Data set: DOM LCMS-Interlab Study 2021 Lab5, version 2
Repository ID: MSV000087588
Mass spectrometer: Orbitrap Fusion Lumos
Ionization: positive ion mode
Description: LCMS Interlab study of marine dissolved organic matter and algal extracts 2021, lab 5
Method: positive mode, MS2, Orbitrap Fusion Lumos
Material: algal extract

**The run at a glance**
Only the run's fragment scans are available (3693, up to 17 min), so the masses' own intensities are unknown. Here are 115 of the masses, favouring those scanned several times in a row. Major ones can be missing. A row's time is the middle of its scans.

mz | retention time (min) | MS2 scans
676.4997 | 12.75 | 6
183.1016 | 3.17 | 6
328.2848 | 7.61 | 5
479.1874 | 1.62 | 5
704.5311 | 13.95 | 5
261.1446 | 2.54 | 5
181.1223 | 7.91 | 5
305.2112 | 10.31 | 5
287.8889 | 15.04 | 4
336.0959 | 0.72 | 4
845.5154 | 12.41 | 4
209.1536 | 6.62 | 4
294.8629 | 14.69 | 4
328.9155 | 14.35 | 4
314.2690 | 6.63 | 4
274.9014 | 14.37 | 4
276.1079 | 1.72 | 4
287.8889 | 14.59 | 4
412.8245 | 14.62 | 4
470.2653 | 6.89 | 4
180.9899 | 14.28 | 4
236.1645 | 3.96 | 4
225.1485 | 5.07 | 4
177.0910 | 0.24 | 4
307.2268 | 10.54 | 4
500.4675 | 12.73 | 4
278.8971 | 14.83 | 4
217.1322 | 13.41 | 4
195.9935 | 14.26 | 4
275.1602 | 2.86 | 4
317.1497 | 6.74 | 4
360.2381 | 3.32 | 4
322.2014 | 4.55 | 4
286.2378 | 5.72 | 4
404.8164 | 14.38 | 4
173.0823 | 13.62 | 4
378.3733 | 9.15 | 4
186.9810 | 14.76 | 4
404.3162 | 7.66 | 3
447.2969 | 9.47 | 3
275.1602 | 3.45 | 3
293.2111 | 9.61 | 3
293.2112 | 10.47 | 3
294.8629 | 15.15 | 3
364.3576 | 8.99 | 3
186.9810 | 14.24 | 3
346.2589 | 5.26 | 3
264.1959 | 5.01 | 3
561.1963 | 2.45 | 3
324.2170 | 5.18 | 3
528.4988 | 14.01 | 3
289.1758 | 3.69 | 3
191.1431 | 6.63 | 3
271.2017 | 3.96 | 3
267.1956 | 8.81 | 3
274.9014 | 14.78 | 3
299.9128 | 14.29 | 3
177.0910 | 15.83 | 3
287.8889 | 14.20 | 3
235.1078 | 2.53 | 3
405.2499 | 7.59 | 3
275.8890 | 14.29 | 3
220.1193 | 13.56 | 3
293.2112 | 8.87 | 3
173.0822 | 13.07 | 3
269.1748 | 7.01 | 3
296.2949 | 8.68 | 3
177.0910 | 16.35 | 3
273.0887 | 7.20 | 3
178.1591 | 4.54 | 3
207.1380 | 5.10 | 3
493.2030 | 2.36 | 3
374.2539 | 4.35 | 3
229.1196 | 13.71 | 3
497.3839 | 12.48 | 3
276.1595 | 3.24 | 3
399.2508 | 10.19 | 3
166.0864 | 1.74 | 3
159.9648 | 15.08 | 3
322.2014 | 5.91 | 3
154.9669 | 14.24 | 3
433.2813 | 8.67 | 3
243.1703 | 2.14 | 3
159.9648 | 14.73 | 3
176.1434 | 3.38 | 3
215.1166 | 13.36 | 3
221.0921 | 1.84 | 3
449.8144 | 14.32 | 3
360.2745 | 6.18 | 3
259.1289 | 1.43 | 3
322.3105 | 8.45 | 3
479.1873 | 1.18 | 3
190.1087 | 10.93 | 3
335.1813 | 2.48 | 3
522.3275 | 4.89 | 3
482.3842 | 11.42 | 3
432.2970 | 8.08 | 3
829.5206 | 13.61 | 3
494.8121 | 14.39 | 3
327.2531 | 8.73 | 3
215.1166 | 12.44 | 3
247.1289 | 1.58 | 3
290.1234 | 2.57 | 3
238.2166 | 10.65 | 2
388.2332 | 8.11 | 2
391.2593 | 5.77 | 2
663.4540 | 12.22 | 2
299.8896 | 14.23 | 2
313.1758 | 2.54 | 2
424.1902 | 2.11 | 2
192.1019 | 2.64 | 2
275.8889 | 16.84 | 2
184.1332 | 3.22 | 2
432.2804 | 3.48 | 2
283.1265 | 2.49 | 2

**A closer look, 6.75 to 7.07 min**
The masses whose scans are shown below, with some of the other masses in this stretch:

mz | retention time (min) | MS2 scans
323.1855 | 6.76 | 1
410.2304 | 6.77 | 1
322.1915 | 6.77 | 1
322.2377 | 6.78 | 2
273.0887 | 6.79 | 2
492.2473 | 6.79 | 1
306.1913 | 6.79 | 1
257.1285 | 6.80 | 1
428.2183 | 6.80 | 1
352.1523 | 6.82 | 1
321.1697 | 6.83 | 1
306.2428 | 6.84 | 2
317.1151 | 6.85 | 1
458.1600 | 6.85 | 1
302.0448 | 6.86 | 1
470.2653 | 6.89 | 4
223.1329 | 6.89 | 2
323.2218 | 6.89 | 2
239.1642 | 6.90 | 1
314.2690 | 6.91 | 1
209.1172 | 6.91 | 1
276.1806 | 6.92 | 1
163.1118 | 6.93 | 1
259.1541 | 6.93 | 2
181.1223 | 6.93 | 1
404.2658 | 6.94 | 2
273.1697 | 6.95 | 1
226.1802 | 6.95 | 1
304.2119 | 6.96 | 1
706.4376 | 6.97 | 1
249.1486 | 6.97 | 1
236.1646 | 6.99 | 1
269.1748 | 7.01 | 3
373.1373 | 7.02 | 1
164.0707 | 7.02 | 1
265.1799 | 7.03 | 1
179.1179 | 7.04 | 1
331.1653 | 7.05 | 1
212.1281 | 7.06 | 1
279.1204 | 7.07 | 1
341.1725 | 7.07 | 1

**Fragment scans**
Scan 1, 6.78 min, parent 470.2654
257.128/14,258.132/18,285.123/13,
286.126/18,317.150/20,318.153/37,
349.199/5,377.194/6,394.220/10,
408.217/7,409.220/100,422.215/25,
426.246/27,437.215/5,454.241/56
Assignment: Ion formula C26H36N3O5+; adduct and structure open. A better scan would help confirm this. Some main peaks are unassigned, so the spectrum may be mixed.

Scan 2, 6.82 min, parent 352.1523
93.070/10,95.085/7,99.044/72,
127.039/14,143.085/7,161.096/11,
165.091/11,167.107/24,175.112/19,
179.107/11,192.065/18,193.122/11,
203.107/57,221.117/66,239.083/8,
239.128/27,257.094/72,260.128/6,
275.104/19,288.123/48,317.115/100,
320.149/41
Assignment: Tentative composition C15H27ClNO6+. Estimated probability 0.82.
Fragment ions: 93.070 C7H9+ | 95.085 C7H11+ | 99.044 C5H7O2+ | 127.039 C6H7O3+ | 143.085 C11H11+ | 161.096 C11H13O+ | 165.091 C10H13O2+ | 167.107 C10H15O2+ | 175.112 C12H15O+ | 179.107 C11H15O2+ | 192.065 C10H10NO3+ | 193.122 C12H17O2+ | 203.107 C13H15O2+ | 221.117 C13H17O3+ | 239.083 C13H16ClO2+ | 239.128 C13H19O4+ | 257.094 C13H18ClO3+ | 275.104 C13H20ClO4+ loss of C2H7NO2 | 317.115 C15H22ClO5+ loss of H2O + NH3

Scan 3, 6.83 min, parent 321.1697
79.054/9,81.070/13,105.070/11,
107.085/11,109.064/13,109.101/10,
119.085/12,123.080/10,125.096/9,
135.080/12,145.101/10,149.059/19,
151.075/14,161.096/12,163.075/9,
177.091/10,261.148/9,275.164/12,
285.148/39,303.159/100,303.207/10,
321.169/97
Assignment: Ion formula C18H25O5+; adduct and structure open. Estimated probability 0.98.
Fragment ions: 79.054 C6H7+ | 81.070 C6H9+ | 105.070 C8H9+ | 107.085 C8H11+ | 109.064 C7H9O+ | 109.101 C8H13+ | 119.085 C9H11+ | 123.080 C8H11O+ | 125.096 C8H13O+ | 135.080 C9H11O+ | 145.101 C11H13+ | 149.059 C9H9O2+ | 151.075 C9H11O2+ | 161.096 C11H13O+ | 163.075 C10H11O2+ | 177.091 C11H13O2+ | 261.148 C16H21O3+ loss of C2H4O2 | 275.164 C17H23O3+ loss of CH2O2 | 285.148 C18H21O3+ loss of 2 H2O | 303.159 C18H23O4+ loss of H2O | 321.169 precursor

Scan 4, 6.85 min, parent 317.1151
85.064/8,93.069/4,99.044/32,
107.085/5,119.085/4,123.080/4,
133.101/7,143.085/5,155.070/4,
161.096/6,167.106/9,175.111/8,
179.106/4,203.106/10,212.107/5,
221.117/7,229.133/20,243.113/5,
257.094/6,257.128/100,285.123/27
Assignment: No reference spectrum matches. Formula: undetermined. Low-mass fragments fit 167.106 C10H15O2+, 133.101 C10H13+, 99.044 C5H7O2+, 85.064 C5H9O+.

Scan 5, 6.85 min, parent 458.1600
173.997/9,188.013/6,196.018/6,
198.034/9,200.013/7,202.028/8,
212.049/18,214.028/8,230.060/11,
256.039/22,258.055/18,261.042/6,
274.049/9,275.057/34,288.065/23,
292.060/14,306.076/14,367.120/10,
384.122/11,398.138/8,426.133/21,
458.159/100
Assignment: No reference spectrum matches. Candidate ion formulas, none certain: C27H24NO6+ 0.88. Top candidate: [M+H]+ of C27H23NO6. Assuming C27H24NO6+: peaks explained: 426.133 C26H20NO5+, 398.138 C25H20NO4+, 384.122 C24H18NO4+, 306.076 C18H12NO4+, 292.060 C17H10NO4+, 288.065 C18H10NO3+. Precursor loses CH4O to 426.133, C2H4O2 to 398.138.

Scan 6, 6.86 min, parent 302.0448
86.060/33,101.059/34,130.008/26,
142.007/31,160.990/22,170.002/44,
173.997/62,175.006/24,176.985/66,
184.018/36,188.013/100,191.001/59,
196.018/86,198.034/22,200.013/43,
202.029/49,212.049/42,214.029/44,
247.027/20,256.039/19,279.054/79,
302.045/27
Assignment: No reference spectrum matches. Formula: undetermined. Precursor loses CH2O2 to 256.039, C5H8O4 to 170.002. Low-mass fragments fit 101.059 C5H9O2+, 86.060 C4H8NO+.

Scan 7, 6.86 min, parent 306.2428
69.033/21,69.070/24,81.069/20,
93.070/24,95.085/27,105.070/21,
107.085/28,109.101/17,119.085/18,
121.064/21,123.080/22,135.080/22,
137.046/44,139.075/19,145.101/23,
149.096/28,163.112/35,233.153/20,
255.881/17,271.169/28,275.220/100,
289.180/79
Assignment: Ion formula C19H32NO2+; adduct and structure open. A better scan would help confirm this. Estimated probability 0.98.
Fragment ions: 69.033 C4H5O+ | 69.070 C5H9+ | 81.069 C6H9+ | 93.070 C7H9+ | 95.085 C7H11+ | 105.070 C8H9+ | 107.085 C8H11+ | 109.101 C8H13+ | 119.085 C9H11+ | 121.064 C8H9O+ | 123.080 C8H11O+ | 135.080 C9H11O+ | 139.075 C8H11O2+ | 145.101 C11H13+ | 149.096 C10H13O+ | 163.112 C11H15O+ | 233.153 C15H21O2+ loss of C4H11N

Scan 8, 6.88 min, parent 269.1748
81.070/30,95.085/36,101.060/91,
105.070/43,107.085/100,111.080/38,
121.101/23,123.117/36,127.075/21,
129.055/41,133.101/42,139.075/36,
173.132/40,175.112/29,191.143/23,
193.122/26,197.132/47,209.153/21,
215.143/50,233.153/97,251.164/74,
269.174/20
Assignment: Ion formula C15H25O4+; adduct and structure open. Estimated probability 1.00.
Fragment ions: 81.070 C6H9+ | 95.085 C7H11+ | 101.060 C5H9O2+ | 105.070 C8H9+ | 107.085 C8H11+ | 111.080 C7H11O+ | 121.101 C9H13+ | 123.117 C9H15+ | 127.075 C7H11O2+ | 129.055 C6H9O3+ | 133.101 C10H13+ | 139.075 C8H11O2+ | 173.132 C13H17+ | 175.112 C12H15O+ | 191.143 C13H19O+ loss of C2H6O3 | 193.122 C12H17O2+ loss of C3H8O2 | 197.132 C15H17+ | 209.153 C13H21O2+ loss of C2H4O2 | 215.143 C15H19O+ loss of 3 H2O | 233.153 C15H21O2+ loss of 2 H2O | 251.164 C15H23O3+ loss of H2O | 269.174 precursor

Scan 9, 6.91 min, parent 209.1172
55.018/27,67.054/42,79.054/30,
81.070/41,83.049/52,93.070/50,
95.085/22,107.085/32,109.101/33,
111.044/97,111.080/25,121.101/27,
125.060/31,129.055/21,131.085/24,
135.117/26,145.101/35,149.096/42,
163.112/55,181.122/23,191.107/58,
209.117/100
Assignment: Ion formula C12H17O3+; adduct and structure open. Estimated probability 1.00.
Fragment ions: 55.018 C3H3O+ | 67.054 C5H7+ | 79.054 C6H7+ | 81.070 C6H9+ | 83.049 C5H7O+ | 93.070 C7H9+ | 95.085 C7H11+ | 107.085 C8H11+ | 109.101 C8H13+ | 111.044 C6H7O2+ loss of C6H10O | 111.080 C7H11O+ loss of C5H6O2 | 121.101 C9H13+ loss of C3H4O3 | 125.060 C7H9O2+ loss of C5H8O | 129.055 C6H9O3+ loss of C6H8 | 131.085 C10H11+ loss of C2H6O3 | 135.117 C10H15+ loss of C2H2O3 | 145.101 C11H13+ loss of CH2O2 + H2O | 149.096 C10H13O+ loss of C2H4O2 | 163.112 C11H15O+ loss of CH2O2 | 181.122 C11H17O2+ loss of CO | 191.107 C12H15O2+ loss of H2O | 209.117 precursor

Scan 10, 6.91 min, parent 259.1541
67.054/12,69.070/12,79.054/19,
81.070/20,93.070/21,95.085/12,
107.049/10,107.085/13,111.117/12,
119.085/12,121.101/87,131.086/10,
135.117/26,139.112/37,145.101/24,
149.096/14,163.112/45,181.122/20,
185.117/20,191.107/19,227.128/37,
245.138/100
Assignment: Ion C13H23O5+, likely [M+H]+ of C13H22O5; structure open. Estimated probability 0.96.
Fragment ions: 67.054 C5H7+ | 69.070 C5H9+ | 79.054 C6H7+ | 81.070 C6H9+ | 93.070 C7H9+ | 95.085 C7H11+ | 107.049 C7H7O+ | 107.085 C8H11+ | 111.117 C8H15+ | 119.085 C9H11+ | 121.101 C9H13+ | 131.086 C10H11+ | 135.117 C10H15+ | 139.112 C9H15O+ | 145.101 C11H13+ | 149.096 C10H13O+ | 163.112 C11H15O+ | 181.122 C11H17O2+ loss of C2H6O3 | 185.117 C10H17O3+ loss of C3H6O2 | 191.107 C12H15O2+ | 227.128 C12H19O4+ loss of CH4O | 245.138 C12H21O5+ loss of CH2

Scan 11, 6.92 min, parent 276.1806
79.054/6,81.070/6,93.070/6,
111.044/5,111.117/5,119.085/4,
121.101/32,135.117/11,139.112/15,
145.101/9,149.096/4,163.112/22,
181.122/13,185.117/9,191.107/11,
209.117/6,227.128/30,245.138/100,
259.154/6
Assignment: Ion formula C13H26NO5+; adduct and structure open. Estimated probability 1.00.
Fragment ions: 79.054 C6H7+ | 81.070 C6H9+ | 93.070 C7H9+ | 111.044 C6H7O2+ | 111.117 C8H15+ | 119.085 C9H11+ | 121.101 C9H13+ | 135.117 C10H15+ | 139.112 C9H15O+ | 145.101 C11H13+ | 149.096 C10H13O+ | 163.112 C11H15O+ | 181.122 C11H17O2+ | 185.117 C10H17O3+ loss of C3H9NO2 | 191.107 C12H15O2+ | 209.117 C12H17O3+ | 227.128 C12H19O4+ | 245.138 C12H21O5+ loss of CH5N | 259.154 C13H23O5+ loss of NH3

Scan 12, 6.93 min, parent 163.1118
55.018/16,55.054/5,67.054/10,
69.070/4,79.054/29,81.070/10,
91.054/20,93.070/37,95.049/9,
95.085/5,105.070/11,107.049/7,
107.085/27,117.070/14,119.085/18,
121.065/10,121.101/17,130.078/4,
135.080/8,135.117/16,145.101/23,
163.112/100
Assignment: Level 3: related to the [M+H-2H2O]+ ion of Dihydrojasmonic Acid, CCCCCC1C(=O)CCC1CC(=O)O, with -CH2 (-14.0157 Da). Ion formula C11H15O+. The formula is firmer than the structure.
Fragment ions: 55.018 C3H3O+ | 55.054 C4H7+ | 67.054 C5H7+ loss of C6H8O | 69.070 C5H9+ loss of C6H6O | 79.054 C6H7+ loss of C5H8O | 81.070 C6H9+ loss of C5H6O | 91.054 C7H7+ loss of C4H8O | 93.070 C7H9+ loss of C4H6O | 95.049 C6H7O+ loss of C5H8 | 95.085 C7H11+ loss of C4H4O | 105.070 C8H9+ loss of C3H6O | 107.049 C7H7O+ loss of C4H8 | 107.085 C8H11+ loss of C3H4O | 117.070 C9H9+ loss of C2H6O | 119.085 C9H11+ loss of C2H4O | 121.065 C8H9O+ loss of C3H6 | 121.101 C9H13+ loss of C2H2O | 130.078 C10H10+• | 135.080 C9H11O+ loss of C2H4 | 135.117 C10H15+ loss of CO | 145.101 C11H13+ loss of H2O | 163.112 precursor

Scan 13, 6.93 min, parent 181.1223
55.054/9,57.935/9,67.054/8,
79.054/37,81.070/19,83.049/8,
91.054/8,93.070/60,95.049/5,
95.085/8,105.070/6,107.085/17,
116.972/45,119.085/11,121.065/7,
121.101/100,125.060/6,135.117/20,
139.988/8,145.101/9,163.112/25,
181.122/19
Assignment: Ion formula C11H17O2+; adduct and structure open. Estimated probability 1.00.
Fragment ions: 55.054 C4H7+ | 67.054 C5H7+ | 79.054 C6H7+ | 81.070 C6H9+ | 83.049 C5H7O+ loss of C6H10O | 91.054 C7H7+ loss of C4H10O2 | 93.070 C7H9+ loss of C4H8O2 | 95.049 C6H7O+ loss of C5H10O | 95.085 C7H11+ loss of C4H6O2 | 105.070 C8H9+ loss of C3H8O2 | 107.085 C8H11+ loss of C3H6O2 | 119.085 C9H11+ loss of C2H6O2 | 121.065 C8H9O+ loss of C3H8O | 121.101 C9H13+ loss of C2H4O2 | 125.060 C7H9O2+ loss of C4H8 | 135.117 C10H15+ loss of CH2O2 | 145.101 C11H13+ loss of 2 H2O | 163.112 C11H15O+ loss of H2O | 181.122 precursor

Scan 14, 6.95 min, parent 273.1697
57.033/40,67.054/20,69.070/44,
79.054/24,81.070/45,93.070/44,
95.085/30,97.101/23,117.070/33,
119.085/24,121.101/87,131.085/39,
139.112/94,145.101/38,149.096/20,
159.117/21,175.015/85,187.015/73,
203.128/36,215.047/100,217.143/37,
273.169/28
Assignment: Ion C14H25O5+, likely [M+H]+ of C14H24O5; structure open. Estimated probability 0.79.
Ranked candidates for C14H24O5 [M+H]+: 10-[(E)-4-hydroxybut-2-enoxy]-10-oxodecanoic acid, O=C(O)CCCCCCCCC(=O)OCC=CCO: 20% | something else: 80%
Fragment ions: 57.033 C3H5O+ | 67.054 C5H7+ | 69.070 C5H9+ | 79.054 C6H7+ | 81.070 C6H9+ | 93.070 C7H9+ | 95.085 C7H11+ | 97.101 C7H13+ | 117.070 C9H9+ | 119.085 C9H11+ | 121.101 C9H13+ | 131.085 C10H11+ | 139.112 C9H15O+ | 145.101 C11H13+ | 149.096 C10H13O+ | 159.117 C12H15+ | 203.128 C10H19O4+ loss of C4H6O | 217.143 C11H21O4+ loss of C3H4O | 273.169 precursor

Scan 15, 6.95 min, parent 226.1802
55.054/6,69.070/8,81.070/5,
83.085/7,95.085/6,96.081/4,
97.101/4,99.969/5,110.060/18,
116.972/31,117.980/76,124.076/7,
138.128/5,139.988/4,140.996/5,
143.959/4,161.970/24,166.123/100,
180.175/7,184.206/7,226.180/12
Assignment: Ion C13H24NO2+, likely [M+H]+ of C13H23NO2; structure open.

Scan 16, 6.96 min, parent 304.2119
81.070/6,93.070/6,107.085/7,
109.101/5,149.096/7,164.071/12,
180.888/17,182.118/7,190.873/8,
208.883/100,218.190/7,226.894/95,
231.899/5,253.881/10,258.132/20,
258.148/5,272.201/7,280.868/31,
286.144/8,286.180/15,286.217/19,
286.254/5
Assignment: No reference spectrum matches. Formula: undetermined. Low-mass fragments fit 109.101 C8H13+, 93.070 C7H9+, 81.070 C6H9+.

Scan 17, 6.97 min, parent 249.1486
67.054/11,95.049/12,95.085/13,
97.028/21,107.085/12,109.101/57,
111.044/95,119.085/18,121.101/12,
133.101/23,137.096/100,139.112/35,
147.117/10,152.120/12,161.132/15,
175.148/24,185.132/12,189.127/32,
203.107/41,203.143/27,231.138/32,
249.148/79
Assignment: Ion C15H21O3+, likely [M+H]+ of C15H20O3; structure open. Estimated probability 0.82.
Fragment ions: 67.054 C5H7+ | 95.049 C6H7O+ | 95.085 C7H11+ | 97.028 C5H5O2+ | 107.085 C8H11+ | 109.101 C8H13+ | 111.044 C6H7O2+ | 119.085 C9H11+ | 121.101 C9H13+ | 133.101 C10H13+ | 137.096 C9H13O+ | 139.112 C9H15O+ | 147.117 C11H15+ | 161.132 C12H17+ loss of C3H4O3 | 175.148 C13H19+ loss of C2H2O3 | 185.132 C14H17+ loss of CH2O2 + H2O | 189.127 C13H17O+ loss of C2H4O2 | 203.107 C13H15O2+ loss of C2H6O | 203.143 C14H19O+ loss of CH2O2 | 231.138 C15H19O2+ loss of H2O | 249.148 precursor

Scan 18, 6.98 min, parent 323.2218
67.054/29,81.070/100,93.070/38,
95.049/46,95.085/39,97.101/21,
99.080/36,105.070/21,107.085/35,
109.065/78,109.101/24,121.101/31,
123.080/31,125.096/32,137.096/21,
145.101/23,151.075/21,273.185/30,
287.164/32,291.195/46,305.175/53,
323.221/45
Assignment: Ion formula C19H31O4+; adduct and structure open. Estimated probability 1.00.
Fragment ions: 67.054 C5H7+ | 81.070 C6H9+ | 93.070 C7H9+ | 95.049 C6H7O+ | 95.085 C7H11+ | 97.101 C7H13+ | 99.080 C6H11O+ | 105.070 C8H9+ | 107.085 C8H11+ | 109.065 C7H9O+ | 109.101 C8H13+ | 121.101 C9H13+ | 123.080 C8H11O+ | 125.096 C8H13O+ | 137.096 C9H13O+ | 145.101 C11H13+ | 151.075 C9H11O2+ | 273.185 C18H25O2+ | 291.195 C18H27O3+ loss of CH4O | 323.221 precursor

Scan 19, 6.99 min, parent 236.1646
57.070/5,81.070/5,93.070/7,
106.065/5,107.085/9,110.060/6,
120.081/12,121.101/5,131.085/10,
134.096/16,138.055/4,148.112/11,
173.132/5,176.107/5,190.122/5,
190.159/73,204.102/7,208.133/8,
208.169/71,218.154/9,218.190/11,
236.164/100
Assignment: Ion C14H22NO2+, likely [M+H]+ of C14H21NO2; structure open. Estimated probability 0.98. Class: Pyridines and derivatives.
Fragment ions: 57.070 C4H9+ | 81.070 C6H9+ | 93.070 C7H9+ | 106.065 C7H8N+ | 107.085 C8H11+ | 110.060 C6H8NO+ | 120.081 C8H10N+ | 121.101 C9H13+ | 131.085 C10H11+ | 134.096 C9H12N+ | 138.055 C7H8NO2+ loss of C7H14 | 148.112 C10H14N+ loss of C4H8O2 | 173.132 C13H17+ loss of CH5NO2 | 176.107 C11H14NO+ loss of C3H8O | 190.122 C12H16NO+ loss of C2H6O | 190.159 C13H20N+ loss of CH2O2 | 208.133 C12H18NO2+ loss of C2H4 | 208.169 C13H22NO+ loss of CO | 218.154 C14H20NO+ loss of H2O | 236.164 precursor

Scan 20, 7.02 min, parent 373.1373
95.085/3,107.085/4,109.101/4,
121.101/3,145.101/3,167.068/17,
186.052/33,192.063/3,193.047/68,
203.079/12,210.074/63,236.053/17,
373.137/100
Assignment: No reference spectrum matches. Candidate ion formulas, none certain: C17H22N2NaO6+ 0.16. Low-mass fragments fit 109.101 C8H13+, 107.085 C8H11+, 95.085 C7H11+.

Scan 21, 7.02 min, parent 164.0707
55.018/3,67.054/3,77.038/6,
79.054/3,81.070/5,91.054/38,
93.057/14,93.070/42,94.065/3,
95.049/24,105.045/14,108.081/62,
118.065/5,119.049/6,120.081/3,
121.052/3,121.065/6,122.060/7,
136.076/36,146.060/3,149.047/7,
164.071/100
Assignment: Ion formula C9H10NO2+; adduct and structure open. Estimated probability 1.00.
Fragment ions: 55.018 C3H3O+ | 67.054 C5H7+ loss of C4H3NO2 | 77.038 C6H5+ loss of C3H5NO2 | 79.054 C6H7+ loss of C3H3NO2 | 81.070 C6H9+ loss of C3HNO2 | 91.054 C7H7+ loss of C2H3NO2 | 93.057 C6H7N+• | 93.070 C7H9+ loss of C2HNO2 | 94.065 C6H8N+ loss of C3H2O2 | 95.049 C6H7O+ loss of C3H3NO | 108.081 C7H10N+ loss of C2O2 | 118.065 C8H8N+ loss of CH2O2 | 119.049 C8H7O+ loss of CH3NO | 120.081 C8H10N+ loss of CO2 | 121.065 C8H9O+ loss of HNCO | 122.060 C7H8NO+ loss of C2H2O | 136.076 C8H10NO+ loss of CO | 146.060 C9H8NO+ loss of H2O | 149.047 C8H7NO2+• | 164.071 precursor

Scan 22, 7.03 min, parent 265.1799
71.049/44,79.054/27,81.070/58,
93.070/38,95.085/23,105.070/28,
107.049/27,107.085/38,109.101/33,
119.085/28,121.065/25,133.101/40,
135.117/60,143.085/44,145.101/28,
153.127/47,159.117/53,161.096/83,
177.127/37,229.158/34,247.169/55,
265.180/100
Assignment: Ion formula C16H25O3+; adduct and structure open. Estimated probability 1.00.
Fragment ions: 71.049 C4H7O+ | 79.054 C6H7+ | 81.070 C6H9+ | 93.070 C7H9+ | 95.085 C7H11+ | 105.070 C8H9+ | 107.049 C7H7O+ | 107.085 C8H11+ | 109.101 C8H13+ | 119.085 C9H11+ | 121.065 C8H9O+ | 133.101 C10H13+ | 135.117 C10H15+ | 143.085 C11H11+ | 145.101 C11H13+ | 153.127 C10H17O+ | 159.117 C12H15+ | 161.096 C11H13O+ | 177.127 C12H17O+ loss of C4H8O2 | 229.158 C16H21O+ loss of 2 H2O | 247.169 C16H23O2+ loss of H2O | 265.180 precursor

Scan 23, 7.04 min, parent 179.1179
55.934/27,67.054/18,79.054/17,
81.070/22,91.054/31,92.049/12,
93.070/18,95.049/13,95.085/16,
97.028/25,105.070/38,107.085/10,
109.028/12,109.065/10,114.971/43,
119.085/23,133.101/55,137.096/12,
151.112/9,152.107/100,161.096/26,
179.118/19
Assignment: Ion formula C10H15N2O+; adduct and structure open. Estimated probability 0.98.
Fragment ions: 67.054 C5H7+ | 79.054 C6H7+ | 81.070 C6H9+ loss of C4H6N2O | 91.054 C7H7+ loss of C3H8N2O | 92.049 C6H6N+ loss of C4H9NO | 93.070 C7H9+ loss of C3H6N2O | 95.049 C6H7O+ loss of C4H8N2 | 95.085 C7H11+ loss of C3H4N2O | 105.070 C8H9+ loss of C2H6N2O | 107.085 C8H11+ loss of C2H4N2O | 109.065 C7H9O+ loss of C3H6N2 | 119.085 C9H11+ loss of CH4N2O | 137.096 C9H13O+ loss of CH2N2 | 152.107 C9H14NO+ loss of HCN | 179.118 precursor

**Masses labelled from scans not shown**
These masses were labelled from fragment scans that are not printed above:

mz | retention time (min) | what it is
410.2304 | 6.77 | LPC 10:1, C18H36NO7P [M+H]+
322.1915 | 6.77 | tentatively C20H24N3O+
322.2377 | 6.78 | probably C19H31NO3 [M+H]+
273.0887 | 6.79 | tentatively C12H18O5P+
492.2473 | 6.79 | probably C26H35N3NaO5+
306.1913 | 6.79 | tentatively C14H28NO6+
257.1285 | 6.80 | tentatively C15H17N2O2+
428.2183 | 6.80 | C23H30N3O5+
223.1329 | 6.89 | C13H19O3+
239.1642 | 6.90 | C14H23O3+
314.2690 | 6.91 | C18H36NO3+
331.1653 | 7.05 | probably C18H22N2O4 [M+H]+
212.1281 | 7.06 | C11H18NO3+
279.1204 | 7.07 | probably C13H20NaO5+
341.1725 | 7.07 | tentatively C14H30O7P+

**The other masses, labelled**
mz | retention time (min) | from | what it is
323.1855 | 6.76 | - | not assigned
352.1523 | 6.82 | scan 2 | tentatively C15H27ClNO6+
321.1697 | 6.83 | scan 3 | C18H25O5+
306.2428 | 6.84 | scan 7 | probably C19H32NO2+
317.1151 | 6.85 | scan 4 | not assigned
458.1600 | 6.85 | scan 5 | not assigned
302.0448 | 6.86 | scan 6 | not assigned
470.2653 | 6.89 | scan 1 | probably C26H36N3O5+ (the spectrum may be mixed)
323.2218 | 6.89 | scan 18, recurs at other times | C19H31O4+ (perhaps background, or a peak's tail)
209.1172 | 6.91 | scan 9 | C12H17O3+
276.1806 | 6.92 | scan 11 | C13H26NO5+
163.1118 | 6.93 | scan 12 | C11H15O+
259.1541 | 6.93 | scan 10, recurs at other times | probably C13H22O5 [M+H]+ (perhaps background, or a peak's tail)
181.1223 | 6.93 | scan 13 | C11H17O2+
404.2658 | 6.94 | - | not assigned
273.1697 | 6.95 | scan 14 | probably C14H24O5 [M+H]+
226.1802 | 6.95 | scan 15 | probably C13H23NO2 [M+H]+
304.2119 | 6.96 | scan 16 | not assigned
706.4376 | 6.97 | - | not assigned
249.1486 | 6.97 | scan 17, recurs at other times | probably C15H20O3 [M+H]+ (perhaps background, or a peak's tail)
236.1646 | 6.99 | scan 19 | probably C14H21NO2 [M+H]+
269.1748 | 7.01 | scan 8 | C15H25O4+
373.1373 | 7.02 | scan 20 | not assigned
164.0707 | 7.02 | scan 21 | C9H10NO2+
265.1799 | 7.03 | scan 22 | C16H25O3+
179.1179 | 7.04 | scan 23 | C10H15N2O+